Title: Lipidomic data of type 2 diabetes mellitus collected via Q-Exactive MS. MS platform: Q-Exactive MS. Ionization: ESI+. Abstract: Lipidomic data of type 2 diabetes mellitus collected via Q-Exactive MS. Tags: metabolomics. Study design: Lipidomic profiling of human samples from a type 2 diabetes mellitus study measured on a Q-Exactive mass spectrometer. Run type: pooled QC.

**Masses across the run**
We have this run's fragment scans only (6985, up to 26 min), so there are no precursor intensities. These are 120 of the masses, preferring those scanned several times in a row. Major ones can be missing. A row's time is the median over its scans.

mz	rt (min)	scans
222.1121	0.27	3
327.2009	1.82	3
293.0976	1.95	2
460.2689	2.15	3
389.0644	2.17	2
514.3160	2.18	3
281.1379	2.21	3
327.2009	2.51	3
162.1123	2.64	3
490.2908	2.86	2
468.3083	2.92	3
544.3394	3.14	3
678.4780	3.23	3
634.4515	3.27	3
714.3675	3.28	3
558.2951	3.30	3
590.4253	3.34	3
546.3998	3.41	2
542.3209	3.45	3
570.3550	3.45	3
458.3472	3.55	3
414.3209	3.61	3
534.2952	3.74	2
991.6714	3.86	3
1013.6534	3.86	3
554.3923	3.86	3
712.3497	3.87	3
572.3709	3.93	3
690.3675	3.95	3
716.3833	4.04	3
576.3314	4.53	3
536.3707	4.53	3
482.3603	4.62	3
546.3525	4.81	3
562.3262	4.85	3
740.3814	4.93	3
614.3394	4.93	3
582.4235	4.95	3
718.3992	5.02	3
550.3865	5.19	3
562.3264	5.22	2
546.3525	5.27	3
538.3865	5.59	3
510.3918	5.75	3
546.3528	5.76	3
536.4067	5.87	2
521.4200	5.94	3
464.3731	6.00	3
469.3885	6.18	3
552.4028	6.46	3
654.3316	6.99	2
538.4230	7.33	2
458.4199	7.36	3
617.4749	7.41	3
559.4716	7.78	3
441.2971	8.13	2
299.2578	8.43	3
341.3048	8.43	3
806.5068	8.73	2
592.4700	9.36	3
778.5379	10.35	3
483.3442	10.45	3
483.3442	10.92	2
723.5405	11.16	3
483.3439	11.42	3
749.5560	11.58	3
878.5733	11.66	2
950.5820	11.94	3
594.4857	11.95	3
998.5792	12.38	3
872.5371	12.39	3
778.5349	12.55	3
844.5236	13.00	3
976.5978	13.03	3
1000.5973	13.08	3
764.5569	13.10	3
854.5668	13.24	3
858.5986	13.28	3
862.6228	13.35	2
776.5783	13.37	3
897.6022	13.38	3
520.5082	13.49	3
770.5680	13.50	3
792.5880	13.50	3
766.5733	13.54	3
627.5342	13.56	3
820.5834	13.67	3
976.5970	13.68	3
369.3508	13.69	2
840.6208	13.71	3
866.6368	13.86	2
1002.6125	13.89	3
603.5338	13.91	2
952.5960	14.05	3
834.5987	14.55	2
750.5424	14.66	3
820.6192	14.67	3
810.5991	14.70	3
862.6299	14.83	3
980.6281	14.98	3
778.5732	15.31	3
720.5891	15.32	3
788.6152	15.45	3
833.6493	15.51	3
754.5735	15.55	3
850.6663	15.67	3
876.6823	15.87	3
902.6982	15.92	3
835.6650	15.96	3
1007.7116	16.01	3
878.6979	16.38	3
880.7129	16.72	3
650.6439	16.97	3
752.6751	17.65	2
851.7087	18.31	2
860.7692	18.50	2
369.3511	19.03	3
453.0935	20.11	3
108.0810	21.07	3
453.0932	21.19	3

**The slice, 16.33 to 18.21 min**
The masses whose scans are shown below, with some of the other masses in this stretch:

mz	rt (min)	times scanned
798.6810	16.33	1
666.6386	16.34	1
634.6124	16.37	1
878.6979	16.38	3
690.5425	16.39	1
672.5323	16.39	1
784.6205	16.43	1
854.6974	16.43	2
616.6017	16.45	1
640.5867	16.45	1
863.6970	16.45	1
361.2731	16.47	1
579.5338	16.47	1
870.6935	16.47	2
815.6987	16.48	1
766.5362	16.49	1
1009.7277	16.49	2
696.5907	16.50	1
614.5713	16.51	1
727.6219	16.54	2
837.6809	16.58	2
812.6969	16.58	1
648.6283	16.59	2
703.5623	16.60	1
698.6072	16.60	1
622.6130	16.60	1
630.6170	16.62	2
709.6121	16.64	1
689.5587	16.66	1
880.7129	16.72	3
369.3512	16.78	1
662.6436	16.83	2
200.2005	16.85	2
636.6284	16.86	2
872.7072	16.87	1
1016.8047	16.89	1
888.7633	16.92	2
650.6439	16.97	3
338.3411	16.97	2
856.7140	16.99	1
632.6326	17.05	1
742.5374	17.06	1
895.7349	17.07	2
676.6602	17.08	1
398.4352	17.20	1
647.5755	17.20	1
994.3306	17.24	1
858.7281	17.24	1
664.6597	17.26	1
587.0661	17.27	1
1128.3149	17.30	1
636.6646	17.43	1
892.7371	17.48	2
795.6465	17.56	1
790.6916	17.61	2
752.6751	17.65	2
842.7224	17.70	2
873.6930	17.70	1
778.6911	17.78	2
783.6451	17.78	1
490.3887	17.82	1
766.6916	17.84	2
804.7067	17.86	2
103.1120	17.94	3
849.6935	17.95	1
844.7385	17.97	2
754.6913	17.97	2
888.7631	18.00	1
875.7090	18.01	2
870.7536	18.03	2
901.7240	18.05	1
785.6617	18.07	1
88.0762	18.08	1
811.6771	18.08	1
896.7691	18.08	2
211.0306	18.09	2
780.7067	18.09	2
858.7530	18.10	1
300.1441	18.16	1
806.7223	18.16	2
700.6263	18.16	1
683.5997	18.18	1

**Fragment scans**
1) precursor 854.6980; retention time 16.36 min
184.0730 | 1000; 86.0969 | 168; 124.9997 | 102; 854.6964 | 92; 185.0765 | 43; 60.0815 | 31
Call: [M+H]+ of PC O-42:3, C50H96NO7P (rule-based lipid annotation).
Annotated peaks: 86.0969: C5H12N+ | 124.9997: C2H6O4P+ | 184.0730: C5H15NO4P+ | 854.6964: C50H97NO7P+ precursor

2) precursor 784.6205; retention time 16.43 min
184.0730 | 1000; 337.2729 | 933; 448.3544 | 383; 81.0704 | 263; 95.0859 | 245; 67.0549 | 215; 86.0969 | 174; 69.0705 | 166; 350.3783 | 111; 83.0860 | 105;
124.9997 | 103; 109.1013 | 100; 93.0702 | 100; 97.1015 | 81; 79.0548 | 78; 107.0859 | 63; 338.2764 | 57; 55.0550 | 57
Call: Composition C45H87NO7P+; not identified further. Class: Glycerophospholipids.
Annotated peaks: 55.0550: C4H7+ | 67.0549: C5H7+ | 69.0705: C5H9+ | 79.0548: C6H7+ | 81.0704: C6H9+ | 83.0860: C6H11+ | 86.0969: C5H12N+ | 93.0702: C7H9+ | 95.0859: C7H11+ | 97.1015: C7H13+ | 107.0859: C8H11+ | 109.1013: C8H13+ | 124.9997: C2H6O4P+ | 184.0730: C5H15NO4P+ | 350.3783: C24H48N+ | 448.3544: C28H48O4+•

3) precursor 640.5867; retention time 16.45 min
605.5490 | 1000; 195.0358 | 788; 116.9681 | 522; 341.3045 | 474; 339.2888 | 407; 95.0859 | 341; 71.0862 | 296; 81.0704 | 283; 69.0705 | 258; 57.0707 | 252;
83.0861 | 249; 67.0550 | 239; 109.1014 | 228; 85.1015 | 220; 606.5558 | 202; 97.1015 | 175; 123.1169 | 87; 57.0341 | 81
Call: Level 3: DG 18:0_18:1 | C39H74O5 | [M+NH4]+.
Annotated peaks: 57.0341: C3H5O+ | 57.0707: C4H9+ | 67.0550: C5H7+ | 69.0705: C5H9+ | 71.0862: C5H11+ | 81.0704: C6H9+ | 83.0861: C6H11+ | 85.1015: C6H13+ | 95.0859: C7H11+ | 97.1015: C7H13+ | 109.1014: C8H13+ | 123.1169: C9H15+

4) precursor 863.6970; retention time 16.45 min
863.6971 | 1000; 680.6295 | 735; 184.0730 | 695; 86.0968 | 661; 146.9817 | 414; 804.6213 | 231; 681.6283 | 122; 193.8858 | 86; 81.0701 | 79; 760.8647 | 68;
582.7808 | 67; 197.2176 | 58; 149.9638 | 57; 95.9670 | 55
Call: Composition C49H97N2NaO6P+; not identified further. Class: Sphingolipids. This ion alone may not settle the call.
Annotated peaks: 81.0701: C6H9+ | 86.0968: C5H12N+ | 146.9817: C2H5NaO4P+ | 863.6971: C49H97N2NaO6P+ precursor

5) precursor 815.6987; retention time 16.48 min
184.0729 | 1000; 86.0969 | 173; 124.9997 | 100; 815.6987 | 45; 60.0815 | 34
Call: Fragments are those of a sphingomyelin. Mass fits SM 42:1;O2, C47H95N2O6P, as [M+H]+. Only the total of carbons and double bonds is known.
Annotated peaks: 86.0969: C5H12N+ | 124.9997: C2H6O4P+ | 184.0729: C5H15NO4P+ | 815.6987: C47H96N2O6P+ precursor

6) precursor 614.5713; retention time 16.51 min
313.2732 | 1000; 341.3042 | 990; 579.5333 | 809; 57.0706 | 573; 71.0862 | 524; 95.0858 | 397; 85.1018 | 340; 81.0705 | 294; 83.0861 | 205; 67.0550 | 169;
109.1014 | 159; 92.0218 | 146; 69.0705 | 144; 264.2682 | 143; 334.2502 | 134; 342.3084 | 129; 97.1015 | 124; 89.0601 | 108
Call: Lipid: DG 16:0_18:0 (C37H72O5, [M+NH4]+).
Annotated peaks: 57.0706: C4H9+ | 67.0550: C5H7+ | 69.0705: C5H9+ | 71.0862: C5H11+ | 81.0705: C6H9+ | 83.0861: C6H11+ | 85.1018: C6H13+ | 95.0858: C7H11+ | 97.1015: C7H13+ | 109.1014: C8H13+ | 264.2682: C18H34N+

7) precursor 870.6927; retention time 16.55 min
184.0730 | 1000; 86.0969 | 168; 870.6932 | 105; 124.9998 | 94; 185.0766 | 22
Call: [M+H]+ of PC 42:2, C50H96NO8P (rule-based lipid annotation).
Annotated peaks: 86.0969: C5H12N+ | 124.9998: C2H6O4P+ | 184.0730: C5H15NO4P+ | 870.6932: C50H97NO8P+ precursor

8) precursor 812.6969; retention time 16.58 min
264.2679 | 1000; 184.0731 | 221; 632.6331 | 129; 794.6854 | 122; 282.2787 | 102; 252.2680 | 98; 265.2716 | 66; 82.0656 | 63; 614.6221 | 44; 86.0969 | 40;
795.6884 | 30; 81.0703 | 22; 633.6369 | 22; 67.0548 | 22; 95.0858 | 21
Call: HexCer 18:1;O2/24:0, C48H93NO8, [M+H]+; hexosylceramide by its class-specific fragments.
Annotated peaks: 82.0656: C5H8N+

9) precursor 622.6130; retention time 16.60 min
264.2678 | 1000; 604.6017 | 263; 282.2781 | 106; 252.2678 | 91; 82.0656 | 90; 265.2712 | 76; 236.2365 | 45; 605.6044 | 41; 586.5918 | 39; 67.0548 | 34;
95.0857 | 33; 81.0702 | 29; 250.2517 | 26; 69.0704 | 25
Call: ceramide; Cer 18:1;O2/22:0; C40H79NO3; [M+H]+.
Annotated peaks: 82.0656: C5H8N+

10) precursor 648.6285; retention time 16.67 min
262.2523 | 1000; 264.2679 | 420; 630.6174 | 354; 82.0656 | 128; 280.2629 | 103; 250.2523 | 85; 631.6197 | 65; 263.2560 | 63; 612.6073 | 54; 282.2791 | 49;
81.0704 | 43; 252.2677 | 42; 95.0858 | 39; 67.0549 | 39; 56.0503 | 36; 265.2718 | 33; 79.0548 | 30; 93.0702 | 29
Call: Lipid: Cer 42:2;O2 (C42H81NO3, [M+H]+).
Annotated peaks: 81.0704: C6H9+ | 82.0656: C5H8N+ | 282.2791: C18H36NO+ | 612.6073: C42H78NO+

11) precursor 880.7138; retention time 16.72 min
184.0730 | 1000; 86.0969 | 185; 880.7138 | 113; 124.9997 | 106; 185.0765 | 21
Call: [M+H]+ of PC O-44:4, C52H98NO7P (rule-based lipid annotation).
Annotated peaks: 86.0969: C5H12N+ | 124.9997: C2H6O4P+ | 184.0730: C5H15NO4P+ | 880.7138: C52H99NO7P+ precursor

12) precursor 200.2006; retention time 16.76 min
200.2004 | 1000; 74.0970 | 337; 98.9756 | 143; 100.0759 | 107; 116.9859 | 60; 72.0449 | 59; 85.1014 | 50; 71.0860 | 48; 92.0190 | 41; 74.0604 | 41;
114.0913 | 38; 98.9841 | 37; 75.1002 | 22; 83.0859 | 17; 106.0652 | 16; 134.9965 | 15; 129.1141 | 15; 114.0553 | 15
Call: Ion C12H26NO+, likely [M+H]+ of C12H25NO; structure open.
Annotated peaks: 71.0860: C5H11+ | 72.0449: C3H6NO+ | 74.0604: C3H8NO+ | 74.0970: C4H12N+ | 83.0859: C6H11+ | 85.1014: C6H13+ | 100.0759: C5H10NO+ | 114.0913: C6H12NO+ | 200.2004: C12H26NO+ precursor

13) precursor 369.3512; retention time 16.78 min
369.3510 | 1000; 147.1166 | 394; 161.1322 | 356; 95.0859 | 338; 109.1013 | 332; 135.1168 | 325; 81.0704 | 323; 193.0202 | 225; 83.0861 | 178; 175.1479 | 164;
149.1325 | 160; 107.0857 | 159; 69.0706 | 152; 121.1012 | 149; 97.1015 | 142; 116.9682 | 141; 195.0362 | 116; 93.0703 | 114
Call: Composition C27H45+; not identified further.
Annotated peaks: 69.0706: C5H9+ | 81.0704: C6H9+ | 83.0861: C6H11+ | 93.0703: C7H9+ | 95.0859: C7H11+ | 97.1015: C7H13+ | 107.0857: C8H11+ | 109.1013: C8H13+ | 121.1012: C9H13+ | 135.1168: C10H15+ | 147.1166: C11H15+ | 149.1325: C11H17+ | 161.1322: C12H17+ | 175.1479: C13H19+ | 369.3510: C27H45+ precursor
Ranked candidates: 18% Cholestan-3-One, CC(C)CCCC(C)C1CCC2C3CCC4CC(=O)CCC4(C)C3CCC12C as [M+H-H2O]+ | 7% 5-beta-cholestan-3-beta,6-beta-diol, CC(C)CCCC(C)C1CCC2C3CC(O)C4CC(O)CCC4(C)C3CCC12C as [M+H-2H2O]+ | 6% 5beta-cholestane-3alpha,7alpha-diol, CC(C)CCCC(C)C1CCC2C3C(O)CC4CC(O)CCC4(C)C3CCC12C as [M+H-2H2O]+ | 6% 5alpha-Hydroxycholesterol, CC(C)CCCC(C)C1CCC2C3CCC4(O)CC(O)CCC4(C)C3CCC12C as [M+H-2H2O]+ | 5% CC(C)CCCC(C)C1CCC2C3CCC4CC(O)CC(O)C4(C)C3CCC12C as [M+H-2H2O]+ | 58% not listed

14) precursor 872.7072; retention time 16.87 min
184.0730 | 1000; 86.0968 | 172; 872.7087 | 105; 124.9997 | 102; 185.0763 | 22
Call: phosphatidylcholine; PC 42:1; C50H98NO8P; [M+H]+.
Annotated peaks: 86.0968: C5H12N+ | 124.9997: C2H6O4P+ | 184.0730: C5H15NO4P+ | 872.7087: C50H99NO8P+ precursor

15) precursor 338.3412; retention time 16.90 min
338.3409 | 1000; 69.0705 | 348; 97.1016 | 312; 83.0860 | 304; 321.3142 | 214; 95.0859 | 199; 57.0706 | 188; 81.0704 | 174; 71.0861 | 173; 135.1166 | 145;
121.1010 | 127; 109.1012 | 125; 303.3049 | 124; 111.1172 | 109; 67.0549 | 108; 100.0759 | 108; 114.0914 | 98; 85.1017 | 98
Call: Lipid FA 22:1 amide (C22H43NO, [M+H]+), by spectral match. The chain is known only by its carbons and double bonds.
Annotated peaks: 57.0706: C4H9+ | 67.0549: C5H7+ | 69.0705: C5H9+ | 71.0861: C5H11+ | 81.0704: C6H9+ | 83.0860: C6H11+ | 85.1017: C6H13+ | 95.0859: C7H11+ | 97.1016: C7H13+ | 100.0759: C5H10NO+ | 109.1012: C8H13+ | 111.1172: C8H15+ | 114.0914: C6H12NO+ | 121.1010: C9H13+ | 135.1166: C10H15+ | 303.3049: C22H39+ | 338.3409: C22H44NO+ precursor

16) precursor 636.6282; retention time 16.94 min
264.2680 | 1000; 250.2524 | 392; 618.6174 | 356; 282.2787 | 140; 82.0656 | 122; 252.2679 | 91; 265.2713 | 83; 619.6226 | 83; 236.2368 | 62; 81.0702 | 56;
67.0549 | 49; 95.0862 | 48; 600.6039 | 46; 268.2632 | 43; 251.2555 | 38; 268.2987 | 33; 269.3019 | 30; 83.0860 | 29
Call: Fragments are those of a ceramide. Mass fits Cer 41:1;O2, C41H81NO3, as [M+H]+.
Annotated peaks: 67.0549: C5H7+ | 81.0702: C6H9+ | 82.0656: C5H8N+ | 95.0862: C7H11+ | 268.2632: C17H34NO+

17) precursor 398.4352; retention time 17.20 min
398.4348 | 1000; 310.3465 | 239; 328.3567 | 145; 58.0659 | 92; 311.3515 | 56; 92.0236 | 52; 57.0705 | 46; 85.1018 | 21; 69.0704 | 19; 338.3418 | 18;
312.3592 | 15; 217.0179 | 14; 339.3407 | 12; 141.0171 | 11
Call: Composition C26H56NO+; not identified further.
Annotated peaks: 57.0705: C4H9+ | 58.0659: C3H8N+ | 69.0704: C5H9+ | 85.1018: C6H13+ | 310.3465: C21H44N+ | 398.4348: C26H56NO+ precursor

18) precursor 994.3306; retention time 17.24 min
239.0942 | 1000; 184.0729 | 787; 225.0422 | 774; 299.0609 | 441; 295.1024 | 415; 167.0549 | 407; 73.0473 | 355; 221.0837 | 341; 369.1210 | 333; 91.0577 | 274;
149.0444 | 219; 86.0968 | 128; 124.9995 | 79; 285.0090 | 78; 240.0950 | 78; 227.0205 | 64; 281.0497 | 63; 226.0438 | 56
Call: Likely siloxane background ion.

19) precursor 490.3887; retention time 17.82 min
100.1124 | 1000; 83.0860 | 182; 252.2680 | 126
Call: Tentative composition C30H52NO4+.
Annotated peaks: 83.0860: C6H11+ | 100.1124: C6H14N+

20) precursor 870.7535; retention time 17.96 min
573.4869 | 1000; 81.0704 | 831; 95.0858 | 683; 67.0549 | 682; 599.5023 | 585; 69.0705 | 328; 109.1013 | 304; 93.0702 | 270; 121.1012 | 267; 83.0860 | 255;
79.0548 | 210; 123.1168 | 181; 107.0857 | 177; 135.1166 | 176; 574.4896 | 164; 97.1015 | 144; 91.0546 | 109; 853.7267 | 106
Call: triacylglycerol; TG 52:5; C55H96O6; [M+NH4]+. Only the total of carbons and double bonds is known.
Annotated peaks: 67.0549: C5H7+ | 69.0705: C5H9+ | 79.0548: C6H7+ | 81.0704: C6H9+ | 83.0860: C6H11+ | 91.0546: C7H7+ | 93.0702: C7H9+ | 95.0858: C7H11+ | 97.1015: C7H13+ | 107.0857: C8H11+ | 109.1013: C8H13+ | 121.1012: C9H13+ | 123.1168: C9H15+ | 135.1166: C10H15+

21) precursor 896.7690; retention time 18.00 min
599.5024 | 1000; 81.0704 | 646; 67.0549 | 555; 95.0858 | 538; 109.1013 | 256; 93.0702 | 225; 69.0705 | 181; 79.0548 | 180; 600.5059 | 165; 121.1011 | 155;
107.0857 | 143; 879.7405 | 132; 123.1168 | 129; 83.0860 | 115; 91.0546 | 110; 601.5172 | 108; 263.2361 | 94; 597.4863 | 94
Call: Level 3: TG 54:6 | C57H98O6 | [M+NH4]+.
Annotated peaks: 67.0549: C5H7+ | 69.0705: C5H9+ | 79.0548: C6H7+ | 81.0704: C6H9+ | 83.0860: C6H11+ | 91.0546: C7H7+ | 93.0702: C7H9+ | 95.0858: C7H11+ | 107.0857: C8H11+ | 109.1013: C8H13+ | 121.1011: C9H13+ | 123.1168: C9H15+

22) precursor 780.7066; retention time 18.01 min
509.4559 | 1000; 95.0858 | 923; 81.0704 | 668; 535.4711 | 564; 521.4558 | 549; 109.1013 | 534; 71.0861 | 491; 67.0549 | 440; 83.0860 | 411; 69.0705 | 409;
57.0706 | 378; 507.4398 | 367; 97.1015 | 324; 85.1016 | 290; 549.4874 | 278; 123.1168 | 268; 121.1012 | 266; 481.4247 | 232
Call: [M+NH4]+ of TG 45:1, C48H90O6 (rule-based lipid annotation). Sum composition; the individual chains are not resolved.
Annotated peaks: 57.0706: C4H9+ | 67.0549: C5H7+ | 69.0705: C5H9+ | 71.0861: C5H11+ | 81.0704: C6H9+ | 83.0860: C6H11+ | 85.1016: C6H13+ | 95.0858: C7H11+ | 97.1015: C7H13+ | 109.1013: C8H13+ | 121.1012: C9H13+ | 123.1168: C9H15+ | 481.4247: C30H57O4+ | 509.4559: C32H61O4+ | 521.4558: C33H61O4+ | 549.4874: C35H65O4+

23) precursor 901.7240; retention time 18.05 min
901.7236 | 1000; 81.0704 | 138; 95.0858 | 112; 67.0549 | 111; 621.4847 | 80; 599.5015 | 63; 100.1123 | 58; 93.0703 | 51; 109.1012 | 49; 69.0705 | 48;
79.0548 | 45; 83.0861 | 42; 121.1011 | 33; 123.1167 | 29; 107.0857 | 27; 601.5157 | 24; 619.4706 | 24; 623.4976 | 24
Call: Appears at about the same time as scan 21, and the two masses fit one molecule, C57H98O6, as [M+NH4]+ there and [M+Na]+ here. So this ion is probably C57H98NaO6+.
Annotated peaks: 67.0549: C5H7+ | 69.0705: C5H9+ | 79.0548: C6H7+ | 81.0704: C6H9+ | 83.0861: C6H11+ | 93.0703: C7H9+ | 95.0858: C7H11+ | 107.0857: C8H11+ | 109.1012: C8H13+ | 121.1011: C9H13+ | 123.1167: C9H15+ | 599.5015: C37H68NaO4+ | 619.4706: C39H64NaO4+ | 621.4847: C39H66NaO4+ | 901.7236: C57H98NaO6+ precursor

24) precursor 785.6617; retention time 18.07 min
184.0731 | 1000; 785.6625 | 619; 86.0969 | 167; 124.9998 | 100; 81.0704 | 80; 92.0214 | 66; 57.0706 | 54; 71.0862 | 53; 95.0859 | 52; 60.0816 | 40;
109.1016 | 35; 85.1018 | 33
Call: Comes out with scan 22, and together they fit one molecule, C48H90O6, as [M+NH4]+ there and [M+Na]+ here. From this scan alone: By mass alone: 95.0859 C7H11+, 86.0969 C5H12N+, 81.0704 C6H9+, 71.0862 C5H11+.

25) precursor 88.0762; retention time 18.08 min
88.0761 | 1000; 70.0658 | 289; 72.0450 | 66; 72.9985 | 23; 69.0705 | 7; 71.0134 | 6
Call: Composition C4H10NO+; not identified further.
Annotated peaks: 70.0658: C4H8N+ | 72.0450: C3H6NO+ | 88.0761: C4H10NO+ precursor
Ranked candidates: 28% Diethanolamine, OCCNCCO as [M+H-H2O]+ | 5% 1,2-dimethylaziridin-2-ol, CN1CC1(C)O as [M+H]+ | 4% 2-(1-Aziridinyl)ethanol, OCCN1CC1 as [M+H]+ | 63% not listed

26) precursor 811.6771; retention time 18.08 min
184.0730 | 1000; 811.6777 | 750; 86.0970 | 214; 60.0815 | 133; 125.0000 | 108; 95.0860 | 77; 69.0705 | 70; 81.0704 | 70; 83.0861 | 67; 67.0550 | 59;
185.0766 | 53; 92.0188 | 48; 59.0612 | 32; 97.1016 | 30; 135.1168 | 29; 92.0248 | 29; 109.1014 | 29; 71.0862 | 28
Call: By mass alone: 95.0860 C7H11+, 86.0970 C5H12N+, 83.0861 C6H11+, 81.0704 C6H9+, 69.0705 C5H9+.

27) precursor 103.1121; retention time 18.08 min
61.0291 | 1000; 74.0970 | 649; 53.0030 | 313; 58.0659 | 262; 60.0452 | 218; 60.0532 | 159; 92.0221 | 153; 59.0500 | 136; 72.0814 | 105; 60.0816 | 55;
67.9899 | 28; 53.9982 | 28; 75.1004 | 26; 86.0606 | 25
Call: By mass alone: 74.0970 C4H12N+, 72.0814 C4H10N+.

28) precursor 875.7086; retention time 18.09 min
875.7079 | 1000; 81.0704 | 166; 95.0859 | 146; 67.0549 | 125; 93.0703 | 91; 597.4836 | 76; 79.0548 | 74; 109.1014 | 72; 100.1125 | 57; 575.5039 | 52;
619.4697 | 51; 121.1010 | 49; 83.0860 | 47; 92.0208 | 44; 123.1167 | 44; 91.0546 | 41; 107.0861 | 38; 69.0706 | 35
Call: Elutes with scan 20, and the two masses fit one molecule, C55H96O6, as [M+NH4]+ there and [M+Na]+ here. That would make the ion C55H96NaO6+.
Annotated peaks: 67.0549: C5H7+ | 69.0706: C5H9+ | 79.0548: C6H7+ | 81.0704: C6H9+ | 83.0860: C6H11+ | 91.0546: C7H7+ | 93.0703: C7H9+ | 95.0859: C7H11+ | 107.0861: C8H11+ | 109.1014: C8H13+ | 121.1010: C9H13+ | 123.1167: C9H15+ | 619.4697: C39H64NaO4+ | 875.7079: C55H96NaO6+ precursor

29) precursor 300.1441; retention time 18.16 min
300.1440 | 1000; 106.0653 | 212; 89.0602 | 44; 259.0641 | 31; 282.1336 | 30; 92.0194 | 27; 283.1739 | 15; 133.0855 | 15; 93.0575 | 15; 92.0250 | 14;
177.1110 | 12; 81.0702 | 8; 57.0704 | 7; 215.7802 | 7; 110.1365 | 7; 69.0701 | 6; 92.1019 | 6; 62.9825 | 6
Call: Neutral losses: H2O to 282.1336. Candidate ion formulas, none certain: C14H22NO6+, score 0.91. Top candidate: [M+H]+ of C14H21NO6. If C14H22NO6+: peaks explained: 282.1336 C14H20NO5+, 133.0855 C6H13O3+, 106.0653 C7H8N+, 89.0602 C4H9O2+.

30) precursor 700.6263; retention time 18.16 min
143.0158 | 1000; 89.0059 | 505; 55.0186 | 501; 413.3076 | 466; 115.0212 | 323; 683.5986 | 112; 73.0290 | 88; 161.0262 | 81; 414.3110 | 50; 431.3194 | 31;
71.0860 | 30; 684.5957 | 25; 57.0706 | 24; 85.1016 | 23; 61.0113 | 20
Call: Tentative composition C42H86NO4S+.
Annotated peaks: 55.0186: C3H3O+ | 73.0290: C3H5O2+ | 89.0059: C3H5OS+ | 115.0212: C5H7OS+ | 143.0158: C6H7O2S+
Ranked candidates for C42H82O4S [M+NH4]+: 20% CC(C)CCCCCCCCCCCCCCCOC(=O)CCSCCC(=O)OCCCCCCCCCCCCCCCC(C)C | 11% octadecyl 3-(3-octadecoxy-3-oxopropyl)sulfanylpropanoate, CCCCCCCCCCCCCCCCCCOC(=O)CCSCCC(=O)OCCCCCCCCCCCCCCCCCC | 7% CCCCCCCCC(CCCCCCCC)COC(=O)CCSCCC(=O)OCC(CCCCCCCC)CCCCCCCC | 62% not listed

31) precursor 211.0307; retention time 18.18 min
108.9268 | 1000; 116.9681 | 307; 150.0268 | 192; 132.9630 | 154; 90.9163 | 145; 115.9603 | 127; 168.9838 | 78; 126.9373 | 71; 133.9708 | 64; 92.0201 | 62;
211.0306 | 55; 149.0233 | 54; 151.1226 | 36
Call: Likely inorganic or metal-containing ion.

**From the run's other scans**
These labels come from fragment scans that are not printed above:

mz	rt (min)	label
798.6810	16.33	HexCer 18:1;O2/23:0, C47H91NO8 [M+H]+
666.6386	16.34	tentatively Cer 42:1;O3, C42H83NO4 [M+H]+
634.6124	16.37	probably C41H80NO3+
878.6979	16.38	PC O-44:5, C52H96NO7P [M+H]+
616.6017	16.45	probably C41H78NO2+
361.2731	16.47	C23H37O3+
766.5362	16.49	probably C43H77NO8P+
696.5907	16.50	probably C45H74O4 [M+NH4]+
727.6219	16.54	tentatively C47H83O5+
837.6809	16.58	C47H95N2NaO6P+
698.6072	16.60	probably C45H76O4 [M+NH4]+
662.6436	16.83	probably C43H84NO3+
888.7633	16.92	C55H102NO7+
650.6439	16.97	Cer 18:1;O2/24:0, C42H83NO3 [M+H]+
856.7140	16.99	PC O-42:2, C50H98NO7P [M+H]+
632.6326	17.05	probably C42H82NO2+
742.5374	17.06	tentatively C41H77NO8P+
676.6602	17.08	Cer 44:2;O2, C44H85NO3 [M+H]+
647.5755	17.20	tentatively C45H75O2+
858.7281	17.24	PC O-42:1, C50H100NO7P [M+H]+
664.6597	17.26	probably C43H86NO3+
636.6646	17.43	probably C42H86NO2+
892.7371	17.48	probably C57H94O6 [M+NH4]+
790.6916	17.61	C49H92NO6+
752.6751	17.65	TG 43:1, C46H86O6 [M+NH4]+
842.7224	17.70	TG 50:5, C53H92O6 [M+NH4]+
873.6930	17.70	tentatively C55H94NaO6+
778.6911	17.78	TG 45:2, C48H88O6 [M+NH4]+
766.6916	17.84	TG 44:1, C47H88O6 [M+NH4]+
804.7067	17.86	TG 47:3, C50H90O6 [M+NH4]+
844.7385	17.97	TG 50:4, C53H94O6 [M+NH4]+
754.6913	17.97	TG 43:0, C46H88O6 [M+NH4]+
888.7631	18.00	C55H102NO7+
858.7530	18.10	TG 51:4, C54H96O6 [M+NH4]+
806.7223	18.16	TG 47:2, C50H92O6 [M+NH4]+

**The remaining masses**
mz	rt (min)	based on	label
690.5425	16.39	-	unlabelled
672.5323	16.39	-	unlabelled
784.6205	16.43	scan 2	C45H87NO7P+
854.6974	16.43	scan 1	PC O-42:3, C50H96NO7P [M+H]+
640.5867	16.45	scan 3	DG 18:0_18:1, C39H74O5 [M+NH4]+
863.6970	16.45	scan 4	probably C49H97N2NaO6P+
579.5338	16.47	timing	probably [M+H-H2O]+ of the molecule that gives 614.5713 (DG 16:0_18:0)
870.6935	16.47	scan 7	PC 42:2, C50H96NO8P [M+H]+
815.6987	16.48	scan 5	SM 42:1;O2, C47H95N2O6P [M+H]+
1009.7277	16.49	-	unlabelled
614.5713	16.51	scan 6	DG 16:0_18:0, C37H72O5 [M+NH4]+
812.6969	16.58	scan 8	HexCer 18:1;O2/24:0, C48H93NO8 [M+H]+
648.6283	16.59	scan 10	Cer 42:2;O2, C42H81NO3 [M+H]+
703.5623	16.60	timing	probably [M+Na]+ of the molecule that gives 698.6072 (C45H76O4)
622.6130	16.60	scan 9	Cer 18:1;O2/22:0, C40H79NO3 [M+H]+
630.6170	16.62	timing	probably [M+H-H2O]+ of the molecule that gives 648.6283 (Cer 42:2;O2)
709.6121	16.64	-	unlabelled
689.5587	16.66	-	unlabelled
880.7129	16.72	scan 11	PC O-44:4, C52H98NO7P [M+H]+
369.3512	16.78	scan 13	C27H45+
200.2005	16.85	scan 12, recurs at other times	probably C12H25NO [M+H]+ (perhaps background, or a peak's tail)
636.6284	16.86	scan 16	Cer 41:1;O2, C41H81NO3 [M+H]+
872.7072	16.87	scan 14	PC 42:1, C50H98NO8P [M+H]+
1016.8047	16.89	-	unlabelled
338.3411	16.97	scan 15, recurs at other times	putatively FA 22:1 amide, C22H43NO [M+H]+, usually a lab contaminant (perhaps background, or a peak's tail)
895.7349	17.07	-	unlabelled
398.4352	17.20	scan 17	C26H56NO+
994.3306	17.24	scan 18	probably a siloxane background ion
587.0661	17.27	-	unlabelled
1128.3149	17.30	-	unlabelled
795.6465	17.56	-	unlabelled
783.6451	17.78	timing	probably [M+Na]+ of the molecule that gives 778.6911 (TG 45:2)
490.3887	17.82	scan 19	tentatively C30H52NO4+
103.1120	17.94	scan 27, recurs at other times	unlabelled (perhaps background, or a peak's tail)
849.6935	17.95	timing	probably [M+Na]+ of the molecule that gives 844.7385 (TG 50:4)
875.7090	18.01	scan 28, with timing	probably [M+Na]+ of the molecule that gives 870.7536 (TG 52:5)
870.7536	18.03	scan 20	TG 52:5, C55H96O6 [M+NH4]+
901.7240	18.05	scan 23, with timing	probably [M+Na]+ of the molecule that gives 896.7691 (TG 54:6)
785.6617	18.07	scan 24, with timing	probably [M+Na]+ of the molecule that gives 780.7067 (TG 45:1)
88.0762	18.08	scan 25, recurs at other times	C4H10NO+ (perhaps background, or a peak's tail)
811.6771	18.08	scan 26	unlabelled
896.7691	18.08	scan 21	TG 54:6, C57H98O6 [M+NH4]+
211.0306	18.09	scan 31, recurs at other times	probably an inorganic or metal-containing ion (perhaps background, or a peak's tail)
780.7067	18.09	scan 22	TG 45:1, C48H90O6 [M+NH4]+
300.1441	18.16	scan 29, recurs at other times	unlabelled (perhaps background, or a peak's tail)
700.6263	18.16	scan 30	tentatively C42H86NO4S+
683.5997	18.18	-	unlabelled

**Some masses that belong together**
- At 16.51 min, 2 masses probably come from one molecule, DG 16:0_18:0 (C37H72O5): 614.5713 [M+NH4]+ and 579.5338 [M+H-H2O]+.
- At 16.59 min, 2 masses probably come from one molecule, Cer 42:2;O2 (C42H81NO3): 648.6283 [M+H]+ and 630.6170 [M+H-H2O]+.
- At 16.60 min, 2 masses probably come from one molecule, C45H76O4: 698.6072 [M+NH4]+ and 703.5623 [M+Na]+.
- At 17.78 min, 2 masses probably come from one molecule, TG 45:2 (C48H88O6): 778.6911 [M+NH4]+ and 783.6451 [M+Na]+.
- At 17.97 min, 2 masses probably come from one molecule, TG 50:4 (C53H94O6): 844.7385 [M+NH4]+ and 849.6935 [M+Na]+.
- At 18.03 min, 2 masses probably come from one molecule, TG 52:5 (C55H96O6): 870.7536 [M+NH4]+ and 875.7090 [M+Na]+.
- At 18.08 min, 2 masses probably come from one molecule, TG 54:6 (C57H98O6): 896.7691 [M+NH4]+ and 901.7240 [M+Na]+.
- At 18.09 min, 2 masses probably come from one molecule, TG 45:1 (C48H90O6): 780.7067 [M+NH4]+ and 785.6617 [M+Na]+.